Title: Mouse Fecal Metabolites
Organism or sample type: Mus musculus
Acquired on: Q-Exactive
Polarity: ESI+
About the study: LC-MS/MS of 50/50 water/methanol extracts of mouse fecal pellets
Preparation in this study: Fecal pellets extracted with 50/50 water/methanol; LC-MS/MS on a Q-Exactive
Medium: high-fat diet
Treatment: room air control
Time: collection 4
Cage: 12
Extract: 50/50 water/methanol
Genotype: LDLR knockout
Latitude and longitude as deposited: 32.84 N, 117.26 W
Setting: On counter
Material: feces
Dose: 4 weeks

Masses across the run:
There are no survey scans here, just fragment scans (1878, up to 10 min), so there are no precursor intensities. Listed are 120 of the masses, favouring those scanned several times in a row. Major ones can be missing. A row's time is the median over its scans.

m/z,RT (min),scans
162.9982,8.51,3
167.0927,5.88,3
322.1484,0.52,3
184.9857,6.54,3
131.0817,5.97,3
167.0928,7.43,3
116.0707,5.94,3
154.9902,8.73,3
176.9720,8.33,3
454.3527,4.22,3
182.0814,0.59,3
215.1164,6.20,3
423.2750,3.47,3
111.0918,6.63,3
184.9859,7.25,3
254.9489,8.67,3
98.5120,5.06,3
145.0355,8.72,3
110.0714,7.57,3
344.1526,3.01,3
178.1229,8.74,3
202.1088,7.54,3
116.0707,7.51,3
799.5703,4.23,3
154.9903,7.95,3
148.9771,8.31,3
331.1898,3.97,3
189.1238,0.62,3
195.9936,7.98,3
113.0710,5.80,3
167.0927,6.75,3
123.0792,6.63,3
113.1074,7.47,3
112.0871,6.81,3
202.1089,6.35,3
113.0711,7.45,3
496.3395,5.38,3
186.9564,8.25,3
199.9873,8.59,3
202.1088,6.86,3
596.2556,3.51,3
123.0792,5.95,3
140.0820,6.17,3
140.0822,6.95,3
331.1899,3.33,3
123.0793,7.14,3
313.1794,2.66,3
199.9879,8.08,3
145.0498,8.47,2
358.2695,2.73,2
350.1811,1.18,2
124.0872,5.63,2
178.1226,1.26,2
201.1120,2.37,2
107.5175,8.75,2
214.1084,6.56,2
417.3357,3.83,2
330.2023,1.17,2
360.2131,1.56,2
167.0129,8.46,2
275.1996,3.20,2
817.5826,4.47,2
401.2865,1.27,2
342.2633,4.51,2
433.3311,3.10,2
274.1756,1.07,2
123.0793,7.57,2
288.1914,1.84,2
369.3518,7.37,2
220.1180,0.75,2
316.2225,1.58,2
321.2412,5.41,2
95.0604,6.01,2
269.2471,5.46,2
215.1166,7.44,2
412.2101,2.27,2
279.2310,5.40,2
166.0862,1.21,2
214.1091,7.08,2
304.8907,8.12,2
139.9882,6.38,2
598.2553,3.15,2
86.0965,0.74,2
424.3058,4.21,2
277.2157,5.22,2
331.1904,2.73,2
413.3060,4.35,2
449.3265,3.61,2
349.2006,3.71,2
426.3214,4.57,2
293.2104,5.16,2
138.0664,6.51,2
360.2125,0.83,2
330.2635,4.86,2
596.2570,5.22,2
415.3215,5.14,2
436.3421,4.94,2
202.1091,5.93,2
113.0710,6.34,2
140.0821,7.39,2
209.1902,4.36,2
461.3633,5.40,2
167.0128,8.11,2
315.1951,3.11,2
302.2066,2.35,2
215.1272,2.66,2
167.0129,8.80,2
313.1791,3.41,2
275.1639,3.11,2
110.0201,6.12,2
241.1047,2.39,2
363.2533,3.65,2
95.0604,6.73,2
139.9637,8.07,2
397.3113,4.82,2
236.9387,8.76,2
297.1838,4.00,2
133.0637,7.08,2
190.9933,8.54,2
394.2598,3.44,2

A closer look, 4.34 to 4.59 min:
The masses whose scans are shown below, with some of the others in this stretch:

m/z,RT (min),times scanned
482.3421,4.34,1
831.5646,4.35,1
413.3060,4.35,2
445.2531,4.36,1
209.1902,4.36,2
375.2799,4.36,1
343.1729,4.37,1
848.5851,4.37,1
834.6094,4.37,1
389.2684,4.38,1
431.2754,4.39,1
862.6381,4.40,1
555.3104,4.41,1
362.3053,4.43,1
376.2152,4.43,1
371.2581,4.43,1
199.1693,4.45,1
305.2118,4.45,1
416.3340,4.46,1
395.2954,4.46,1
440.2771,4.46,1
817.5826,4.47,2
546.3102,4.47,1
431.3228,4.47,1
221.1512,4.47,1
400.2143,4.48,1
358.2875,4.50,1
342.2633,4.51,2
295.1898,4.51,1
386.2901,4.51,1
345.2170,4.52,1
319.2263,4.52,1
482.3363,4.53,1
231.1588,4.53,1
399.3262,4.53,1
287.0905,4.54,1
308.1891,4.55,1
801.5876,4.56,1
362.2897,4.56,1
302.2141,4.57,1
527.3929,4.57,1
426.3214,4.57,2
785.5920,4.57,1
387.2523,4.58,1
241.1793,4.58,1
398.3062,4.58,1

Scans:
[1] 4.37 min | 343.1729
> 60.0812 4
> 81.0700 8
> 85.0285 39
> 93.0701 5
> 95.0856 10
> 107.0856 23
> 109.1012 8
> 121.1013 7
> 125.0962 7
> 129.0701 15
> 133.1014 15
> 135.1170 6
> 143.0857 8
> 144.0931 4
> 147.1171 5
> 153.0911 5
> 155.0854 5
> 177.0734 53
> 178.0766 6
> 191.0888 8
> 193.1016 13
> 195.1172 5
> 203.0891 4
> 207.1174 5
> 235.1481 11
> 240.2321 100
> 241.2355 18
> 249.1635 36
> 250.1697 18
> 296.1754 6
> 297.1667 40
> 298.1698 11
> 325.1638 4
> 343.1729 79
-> Tentative composition C21H27O2S+. Estimated probability 0.58.
Peaks: m/z 343.1729 precursor; m/z 325.1638 C21H25OS+; m/z 297.1667 C20H25S+; m/z 249.1635 C19H21+; m/z 235.1481 C18H19+; m/z 207.1174 C16H15+; m/z 203.0891 C13H15S+; m/z 195.1172 C15H15+; m/z 193.1016 C15H13+; m/z 191.0888 C12H15S+; m/z 177.0734 C11H13S+; m/z 155.0854 C12H11+; m/z 153.0911 C9H13O2+; m/z 147.1171 C11H15+; m/z 143.0857 C11H11+; m/z 135.1170 C10H15+; m/z 133.1014 C10H13+; m/z 129.0701 C10H9+; m/z 125.0962 C8H13O+; m/z 109.1012 C8H13+; m/z 107.0856 C8H11+; m/z 95.0856 C7H11+; m/z 93.0701 C7H9+; m/z 85.0285 C4H5O2+; m/z 81.0700 C6H9+

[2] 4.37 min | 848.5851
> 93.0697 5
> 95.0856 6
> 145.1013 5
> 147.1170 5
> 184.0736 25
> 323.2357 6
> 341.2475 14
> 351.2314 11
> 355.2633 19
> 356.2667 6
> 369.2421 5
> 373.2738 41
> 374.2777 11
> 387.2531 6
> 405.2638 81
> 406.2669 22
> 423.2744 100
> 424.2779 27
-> Fragments with one fitting formula: 95.0856 C7H11+, 93.0697 C7H9+.

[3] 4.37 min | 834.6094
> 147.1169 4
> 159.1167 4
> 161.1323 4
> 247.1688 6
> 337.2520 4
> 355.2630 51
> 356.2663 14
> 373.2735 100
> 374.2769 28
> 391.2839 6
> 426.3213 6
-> The ion is C48H84NO10+. Estimated probability 0.95.
Peaks: m/z 426.3213 C24H44NO5+; m/z 391.2839 C24H39O4+; m/z 373.2735 C24H37O3+; m/z 355.2630 C24H35O2+; m/z 337.2520 C24H33O+; m/z 247.1688 C16H23O2+; m/z 161.1323 C12H17+; m/z 159.1167 C12H15+; m/z 147.1169 C11H15+

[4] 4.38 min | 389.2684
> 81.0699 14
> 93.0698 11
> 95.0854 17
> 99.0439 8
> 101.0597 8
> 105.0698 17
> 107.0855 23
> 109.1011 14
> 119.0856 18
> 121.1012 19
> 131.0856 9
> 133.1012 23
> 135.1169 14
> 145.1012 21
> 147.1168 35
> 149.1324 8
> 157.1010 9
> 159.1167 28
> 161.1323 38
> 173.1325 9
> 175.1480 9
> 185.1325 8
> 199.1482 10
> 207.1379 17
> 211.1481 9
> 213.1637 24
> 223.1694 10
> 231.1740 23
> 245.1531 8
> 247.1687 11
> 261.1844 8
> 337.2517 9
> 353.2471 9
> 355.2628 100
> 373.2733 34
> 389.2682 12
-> The ion is C24H37O4+. Estimated probability 1.00.
Peaks: m/z 389.2682 precursor; m/z 353.2471 C24H33O2+; m/z 261.1844 C17H25O2+; m/z 247.1687 C16H23O2+; m/z 245.1531 C16H21O2+; m/z 231.1740 C16H23O+; m/z 223.1694 C14H23O2+; m/z 213.1637 C16H21+; m/z 211.1481 C16H19+; m/z 207.1379 C13H19O2+; m/z 199.1482 C15H19+; m/z 185.1325 C14H17+; m/z 175.1480 C13H19+; m/z 173.1325 C13H17+; m/z 161.1323 C12H17+; m/z 159.1167 C12H15+; m/z 157.1010 C12H13+; m/z 149.1324 C11H17+; m/z 147.1168 C11H15+; m/z 145.1012 C11H13+; m/z 135.1169 C10H15+; m/z 133.1012 C10H13+; m/z 131.0856 C10H11+; m/z 119.0856 C9H11+; m/z 109.1011 C8H13+; m/z 107.0855 C8H11+; m/z 105.0698 C8H9+; m/z 101.0597 C5H9O2+; m/z 99.0439 C5H7O2+; m/z 95.0854 C7H11+; m/z 93.0698 C7H9+; m/z 81.0699 C6H9+

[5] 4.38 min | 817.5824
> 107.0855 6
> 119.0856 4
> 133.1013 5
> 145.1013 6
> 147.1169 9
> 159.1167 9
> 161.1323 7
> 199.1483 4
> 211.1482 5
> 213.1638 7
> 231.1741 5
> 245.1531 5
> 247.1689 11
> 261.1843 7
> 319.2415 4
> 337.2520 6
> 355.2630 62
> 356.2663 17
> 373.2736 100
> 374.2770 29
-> The ion is C48H81O10+. Estimated probability 1.00.
Peaks: m/z 373.2736 C24H37O3+; m/z 355.2630 C24H35O2+; m/z 337.2520 C24H33O+; m/z 319.2415 C24H31+; m/z 261.1843 C17H25O2+; m/z 247.1689 C16H23O2+; m/z 245.1531 C16H21O2+; m/z 231.1741 C16H23O+; m/z 213.1638 C16H21+; m/z 211.1482 C16H19+; m/z 199.1483 C15H19+; m/z 161.1323 C12H17+; m/z 159.1167 C12H15+; m/z 147.1169 C11H15+; m/z 145.1013 C11H13+; m/z 133.1013 C10H13+; m/z 119.0856 C9H11+; m/z 107.0855 C8H11+

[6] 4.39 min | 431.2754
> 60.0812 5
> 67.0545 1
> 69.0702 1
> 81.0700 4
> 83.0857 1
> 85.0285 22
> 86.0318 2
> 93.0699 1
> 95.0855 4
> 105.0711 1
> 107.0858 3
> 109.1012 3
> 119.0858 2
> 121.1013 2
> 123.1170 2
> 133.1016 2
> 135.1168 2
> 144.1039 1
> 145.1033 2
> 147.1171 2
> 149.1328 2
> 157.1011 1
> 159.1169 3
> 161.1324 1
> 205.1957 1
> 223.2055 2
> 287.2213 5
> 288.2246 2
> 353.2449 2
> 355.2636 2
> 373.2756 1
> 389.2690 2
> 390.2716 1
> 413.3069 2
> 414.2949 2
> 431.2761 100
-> Tentatively Muricholic acid, CC(CCC(=O)O)C1CCC2C3C(O)C(O)C4CC(O)CCC4(C)C3CCC12C or a related isomer (C24H40O5, [M+Na]+). A better scan would help confirm this. Estimated probability 0.55.
Chance of each structure for C24H40O5 [M+Na]+: Muricholic acid, CC(CCC(=O)O)C1CCC2C3C(O)C(O)C4CC(O)CCC4(C)C3CCC12C 0.10; 3alpha,11beta,12beta-Trihydroxy-5beta-cholan-24-oic Acid, CC(CCC(=O)O)C1CCC2C3CCC4CC(O)CCC4(C)C3C(O)C(O)C12C 0.06; 1,3,12-Trihydroxycholan-24-oic acid, CC(CCC(=O)O)C1CCC2C3CCC4CC(O)CC(O)C4(C)C3CC(O)C12C 0.04; 3beta,5alpha,6beta-Trihydroxycholan-24-oic Acid, CC(CCC(=O)O)C1CCC2C3CC(O)C4(O)CC(O)CCC4(C)C3CCC12C 0.03; something else 0.77
Peaks: m/z 431.2761 precursor; m/z 373.2756 C24H37O3+; m/z 353.2449 C22H34NaO2+; m/z 287.2213 C16H31O4+; m/z 223.2055 C15H27O+; m/z 205.1957 C15H25+; m/z 161.1324 C12H17+; m/z 159.1169 C12H15+; m/z 157.1011 C12H13+; m/z 149.1328 C11H17+; m/z 147.1171 C11H15+; m/z 135.1168 C10H15+; m/z 133.1016 C10H13+; m/z 123.1170 C9H15+; m/z 119.0858 C9H11+; m/z 109.1012 C8H13+; m/z 107.0858 C8H11+; m/z 105.0711 C8H9+; m/z 95.0855 C7H11+; m/z 93.0699 C7H9+; m/z 85.0285 C4H5O2+; m/z 83.0857 C6H11+; m/z 81.0700 C6H9+; m/z 69.0702 C5H9+; m/z 67.0545 C5H7+

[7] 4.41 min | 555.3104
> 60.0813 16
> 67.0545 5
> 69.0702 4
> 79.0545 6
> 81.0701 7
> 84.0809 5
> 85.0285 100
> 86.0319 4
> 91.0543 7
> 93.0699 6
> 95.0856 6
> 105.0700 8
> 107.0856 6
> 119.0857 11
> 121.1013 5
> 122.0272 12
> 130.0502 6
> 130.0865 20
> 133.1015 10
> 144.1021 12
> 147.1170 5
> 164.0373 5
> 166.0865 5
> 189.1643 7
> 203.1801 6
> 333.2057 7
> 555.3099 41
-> Fragments with one fitting formula: 133.1015 C10H13+, 130.0502 C5H8NO3+, 119.0857 C9H11+, 107.0856 C8H11+, 105.0700 C8H9+, 95.0856 C7H11+, 93.0699 C7H9+, 91.0543 C7H7+, 85.0285 C4H5O2+, 81.0701 C6H9+, 79.0545 C6H7+, 67.0545 C5H7+, 60.0813 C3H10N+. Possible markers: 85.0285 (the acylcarnitine marker).

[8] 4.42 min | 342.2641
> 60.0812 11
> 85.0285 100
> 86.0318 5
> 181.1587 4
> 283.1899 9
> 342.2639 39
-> CAR 12:1, C19H35NO4, [M+H]+; acylcarnitine by its class-specific fragments.
Peaks: m/z 342.2639 precursor; m/z 283.1899 C16H27O4+; m/z 181.1587 C12H21O+; m/z 85.0285 C4H5O2+; m/z 60.0812 C3H10N+

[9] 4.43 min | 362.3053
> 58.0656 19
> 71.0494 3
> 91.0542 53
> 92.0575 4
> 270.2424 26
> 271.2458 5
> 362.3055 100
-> Likely C[N+](C)(CCCCCCCCCCCCCC(=O)O)Cc1ccccc1 or a close isomer (C23H40NO2, [M]+). Estimated probability 0.76.
Peaks: m/z 362.3055 precursor; m/z 270.2424 C16H32NO2+; m/z 91.0542 C7H7+; m/z 71.0494 C4H7O+; m/z 58.0656 C3H8N+

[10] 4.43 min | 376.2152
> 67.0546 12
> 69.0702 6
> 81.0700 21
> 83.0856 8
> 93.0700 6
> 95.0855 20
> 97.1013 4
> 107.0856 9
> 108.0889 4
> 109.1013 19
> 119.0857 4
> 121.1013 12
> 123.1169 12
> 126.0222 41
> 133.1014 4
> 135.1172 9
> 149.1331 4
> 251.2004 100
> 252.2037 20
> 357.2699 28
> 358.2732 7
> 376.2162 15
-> Tentatively the lipid FA 16:2;O amide of taurine (C18H33NO5S, [M+H]+). Estimated probability 0.62.
Peaks: m/z 376.2162 precursor; m/z 251.2004 C16H27O2+; m/z 149.1331 C11H17+; m/z 135.1172 C10H15+; m/z 133.1014 C10H13+; m/z 126.0222 C2H8NO3S+; m/z 123.1169 C9H15+; m/z 119.0857 C9H11+; m/z 109.1013 C8H13+; m/z 107.0856 C8H11+; m/z 97.1013 C7H13+; m/z 95.0855 C7H11+; m/z 93.0700 C7H9+; m/z 83.0856 C6H11+; m/z 81.0700 C6H9+; m/z 69.0702 C5H9+; m/z 67.0546 C5H7+

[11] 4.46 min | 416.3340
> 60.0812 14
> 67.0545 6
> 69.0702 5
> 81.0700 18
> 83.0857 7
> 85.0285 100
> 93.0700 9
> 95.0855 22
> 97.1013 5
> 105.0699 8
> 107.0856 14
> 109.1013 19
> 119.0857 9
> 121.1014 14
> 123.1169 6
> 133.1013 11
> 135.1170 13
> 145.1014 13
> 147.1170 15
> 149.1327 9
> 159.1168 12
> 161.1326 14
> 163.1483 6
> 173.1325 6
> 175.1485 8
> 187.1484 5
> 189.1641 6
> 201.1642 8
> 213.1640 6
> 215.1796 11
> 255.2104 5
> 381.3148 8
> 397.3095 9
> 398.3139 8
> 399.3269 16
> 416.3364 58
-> Likely formula C23H45NO5 ([M+H]+, ion C23H46NO5+). Estimated probability 0.91.
Peaks: m/z 416.3364 precursor; m/z 215.1796 C16H23+; m/z 213.1640 C16H21+; m/z 201.1642 C15H21+; m/z 189.1641 C14H21+; m/z 187.1484 C14H19+; m/z 175.1485 C13H19+; m/z 173.1325 C13H17+; m/z 163.1483 C12H19+; m/z 161.1326 C12H17+; m/z 159.1168 C12H15+; m/z 149.1327 C11H17+; m/z 147.1170 C11H15+; m/z 145.1014 C11H13+; m/z 135.1170 C10H15+; m/z 133.1013 C10H13+; m/z 123.1169 C9H15+; m/z 119.0857 C9H11+; m/z 109.1013 C8H13+; m/z 107.0856 C8H11+; m/z 105.0699 C8H9+; m/z 97.1013 C7H13+; m/z 95.0855 C7H11+; m/z 93.0700 C7H9+; m/z 85.0285 C4H5O2+; m/z 83.0857 C6H11+; m/z 81.0700 C6H9+; m/z 69.0702 C5H9+; m/z 67.0545 C5H7+; m/z 60.0812 C3H10N+

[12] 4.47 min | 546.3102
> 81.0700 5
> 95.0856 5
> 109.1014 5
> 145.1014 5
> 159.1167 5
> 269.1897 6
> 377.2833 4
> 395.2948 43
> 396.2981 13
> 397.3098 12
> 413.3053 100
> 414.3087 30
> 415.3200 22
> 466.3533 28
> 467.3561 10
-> Tentative composition C27H48NO8S+. A better scan would help confirm this.

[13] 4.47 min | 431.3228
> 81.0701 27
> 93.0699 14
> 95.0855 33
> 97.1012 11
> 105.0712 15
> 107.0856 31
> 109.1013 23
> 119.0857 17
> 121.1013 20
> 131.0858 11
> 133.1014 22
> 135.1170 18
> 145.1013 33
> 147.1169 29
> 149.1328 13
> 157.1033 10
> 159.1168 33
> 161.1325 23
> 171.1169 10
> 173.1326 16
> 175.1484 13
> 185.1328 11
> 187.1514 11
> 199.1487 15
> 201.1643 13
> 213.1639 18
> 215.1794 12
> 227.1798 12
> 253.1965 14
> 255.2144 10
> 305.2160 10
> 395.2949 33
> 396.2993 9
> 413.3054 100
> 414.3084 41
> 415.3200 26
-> Fragments with one fitting formula: 173.1326 C13H17+, 171.1169 C13H15+, 161.1325 C12H17+, 159.1168 C12H15+, 149.1328 C11H17+, 147.1169 C11H15+, 145.1013 C11H13+, 135.1170 C10H15+, 133.1014 C10H13+, 131.0858 C10H11+, 119.0857 C9H11+, 109.1013 C8H13+, 107.0856 C8H11+, 97.1012 C7H13+, 95.0855 C7H11+, 93.0699 C7H9+, 81.0701 C6H9+.

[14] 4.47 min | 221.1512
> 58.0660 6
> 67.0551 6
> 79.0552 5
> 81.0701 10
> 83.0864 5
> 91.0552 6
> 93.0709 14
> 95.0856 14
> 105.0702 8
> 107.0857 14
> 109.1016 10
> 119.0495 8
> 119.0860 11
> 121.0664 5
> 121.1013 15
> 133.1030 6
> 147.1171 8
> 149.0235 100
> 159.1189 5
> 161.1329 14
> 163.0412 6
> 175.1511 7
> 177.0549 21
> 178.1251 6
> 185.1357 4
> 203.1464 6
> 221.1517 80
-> Tentative composition C12H22NaO2+. The call may need more than this one scan.

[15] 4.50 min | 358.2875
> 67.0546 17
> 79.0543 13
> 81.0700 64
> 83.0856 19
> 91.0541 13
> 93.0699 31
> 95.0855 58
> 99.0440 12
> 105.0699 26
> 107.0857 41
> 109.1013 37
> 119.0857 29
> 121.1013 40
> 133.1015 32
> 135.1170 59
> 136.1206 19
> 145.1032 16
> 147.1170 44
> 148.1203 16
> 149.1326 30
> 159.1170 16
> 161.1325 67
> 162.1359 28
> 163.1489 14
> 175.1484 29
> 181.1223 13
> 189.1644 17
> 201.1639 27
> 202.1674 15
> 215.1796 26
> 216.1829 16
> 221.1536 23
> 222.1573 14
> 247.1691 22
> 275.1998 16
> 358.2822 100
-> Fragments with one fitting formula: 163.1489 C12H19+, 161.1325 C12H17+, 159.1170 C12H15+, 149.1326 C11H17+, 147.1170 C11H15+, 135.1170 C10H15+, 133.1015 C10H13+, 119.0857 C9H11+, 109.1013 C8H13+, 107.0857 C8H11+, 105.0699 C8H9+, 95.0855 C7H11+, 93.0699 C7H9+, 91.0541 C7H7+, 83.0856 C6H11+, 81.0700 C6H9+, 79.0543 C6H7+, 67.0546 C5H7+. Possible markers: 91.0541 (benzyl or tropylium).

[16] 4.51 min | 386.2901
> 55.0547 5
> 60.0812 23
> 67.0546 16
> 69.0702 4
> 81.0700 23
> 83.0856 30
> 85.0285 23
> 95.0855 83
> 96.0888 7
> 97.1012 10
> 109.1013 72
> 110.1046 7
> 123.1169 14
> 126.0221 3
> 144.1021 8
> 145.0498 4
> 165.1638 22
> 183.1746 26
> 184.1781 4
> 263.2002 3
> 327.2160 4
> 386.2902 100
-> Likely formula C21H39NO5 ([M+H]+, ion C21H40NO5+). Estimated probability 0.84.
Peaks: m/z 386.2902 precursor; m/z 327.2160 C18H31O5+; m/z 183.1746 C12H23O+; m/z 165.1638 C12H21+; m/z 145.0498 C6H9O4+; m/z 144.1021 C7H14NO2+; m/z 123.1169 C9H15+; m/z 109.1013 C8H13+; m/z 97.1012 C7H13+; m/z 95.0855 C7H11+; m/z 85.0285 C4H5O2+; m/z 83.0856 C6H11+; m/z 81.0700 C6H9+; m/z 69.0702 C5H9+; m/z 67.0546 C5H7+; m/z 60.0812 C3H10N+; m/z 55.0547 C4H7+

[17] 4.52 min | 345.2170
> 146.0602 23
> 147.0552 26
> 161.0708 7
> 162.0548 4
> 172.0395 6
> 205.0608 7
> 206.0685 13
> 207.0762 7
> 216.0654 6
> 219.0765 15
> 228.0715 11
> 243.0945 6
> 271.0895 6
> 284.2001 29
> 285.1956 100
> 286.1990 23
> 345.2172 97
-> Likely formula C20H28N2O3 ([M+H]+, ion C20H29N2O3+). Estimated probability 0.85.
Peaks: m/z 345.2172 precursor; m/z 285.1956 C18H25N2O+; m/z 284.2001 C19H26NO+; m/z 219.0765 C11H11N2O3+; m/z 216.0654 C12H10NO3+; m/z 207.0762 C10H11N2O3+; m/z 206.0685 C10H10N2O3+•; m/z 205.0608 C10H9N2O3+; m/z 172.0395 C10H6NO2+; m/z 162.0548 C9H8NO2+; m/z 161.0708 C9H9N2O+; m/z 147.0552 C8H7N2O+; m/z 146.0602 C9H8NO+

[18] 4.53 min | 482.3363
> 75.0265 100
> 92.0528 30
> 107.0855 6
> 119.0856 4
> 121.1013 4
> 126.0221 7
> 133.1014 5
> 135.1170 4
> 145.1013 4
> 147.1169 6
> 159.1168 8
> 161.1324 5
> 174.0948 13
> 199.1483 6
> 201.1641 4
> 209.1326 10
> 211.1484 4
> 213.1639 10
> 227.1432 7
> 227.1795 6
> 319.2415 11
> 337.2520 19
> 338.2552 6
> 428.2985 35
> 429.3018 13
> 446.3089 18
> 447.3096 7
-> Fragments with one fitting formula: 161.1324 C12H17+, 159.1168 C12H15+, 147.1169 C11H15+, 107.0855 C8H11+.

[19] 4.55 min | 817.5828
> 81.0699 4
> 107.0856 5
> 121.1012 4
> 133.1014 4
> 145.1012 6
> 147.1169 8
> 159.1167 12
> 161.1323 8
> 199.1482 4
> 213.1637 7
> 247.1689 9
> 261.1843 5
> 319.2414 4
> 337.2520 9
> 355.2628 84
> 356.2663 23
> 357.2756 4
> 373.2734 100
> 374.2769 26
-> The ion is C48H81O10+. Estimated probability 1.00.
Peaks: m/z 373.2734 C24H37O3+; m/z 355.2628 C24H35O2+; m/z 337.2520 C24H33O+; m/z 319.2414 C24H31+; m/z 261.1843 C17H25O2+; m/z 247.1689 C16H23O2+; m/z 213.1637 C16H21+; m/z 199.1482 C15H19+; m/z 161.1323 C12H17+; m/z 159.1167 C12H15+; m/z 147.1169 C11H15+; m/z 145.1012 C11H13+; m/z 133.1014 C10H13+; m/z 107.0856 C8H11+; m/z 81.0699 C6H9+

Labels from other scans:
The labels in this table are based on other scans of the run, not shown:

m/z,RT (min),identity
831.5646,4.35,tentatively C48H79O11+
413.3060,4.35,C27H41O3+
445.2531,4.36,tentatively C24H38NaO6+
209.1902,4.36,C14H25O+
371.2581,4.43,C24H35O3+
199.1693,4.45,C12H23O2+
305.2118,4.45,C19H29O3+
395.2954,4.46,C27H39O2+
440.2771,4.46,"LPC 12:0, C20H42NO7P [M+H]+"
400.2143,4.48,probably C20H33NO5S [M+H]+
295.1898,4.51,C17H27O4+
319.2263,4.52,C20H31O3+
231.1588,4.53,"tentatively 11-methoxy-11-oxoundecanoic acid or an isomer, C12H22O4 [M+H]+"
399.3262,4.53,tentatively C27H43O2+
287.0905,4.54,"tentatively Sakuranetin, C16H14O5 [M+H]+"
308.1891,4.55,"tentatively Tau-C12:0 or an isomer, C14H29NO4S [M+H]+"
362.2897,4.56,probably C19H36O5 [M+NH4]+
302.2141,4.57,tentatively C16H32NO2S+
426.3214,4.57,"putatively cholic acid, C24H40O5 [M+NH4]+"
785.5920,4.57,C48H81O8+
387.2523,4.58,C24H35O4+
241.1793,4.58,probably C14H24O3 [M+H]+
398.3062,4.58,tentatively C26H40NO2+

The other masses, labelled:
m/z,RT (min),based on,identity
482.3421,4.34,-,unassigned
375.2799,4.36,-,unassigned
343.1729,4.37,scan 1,tentatively C21H27O2S+
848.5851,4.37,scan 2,unassigned
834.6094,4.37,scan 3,C48H84NO10+
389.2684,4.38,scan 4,C24H37O4+
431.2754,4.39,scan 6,"tentatively Muricholic acid or an isomer, C24H40O5 [M+Na]+"
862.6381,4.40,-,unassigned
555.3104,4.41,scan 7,unassigned
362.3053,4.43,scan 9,"likely C[N+](C)(CCCCCCCCCCCCCC(=O)O)Cc1ccccc1 or an isomer, C23H40NO2 [M]+"
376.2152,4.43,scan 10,"tentatively FA 16:2;O amide of taurine, C18H33NO5S [M+H]+"
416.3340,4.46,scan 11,probably C23H45NO5 [M+H]+
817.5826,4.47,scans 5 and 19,C48H81O10+
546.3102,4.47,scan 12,tentatively C27H48NO8S+
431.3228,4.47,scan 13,unassigned
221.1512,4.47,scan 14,tentatively C12H22NaO2+
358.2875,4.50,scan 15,unassigned
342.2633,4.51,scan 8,"CAR 12:1, C19H35NO4 [M+H]+"
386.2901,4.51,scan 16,probably C21H39NO5 [M+H]+
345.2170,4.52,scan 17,probably C20H28N2O3 [M+H]+
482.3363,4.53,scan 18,unassigned
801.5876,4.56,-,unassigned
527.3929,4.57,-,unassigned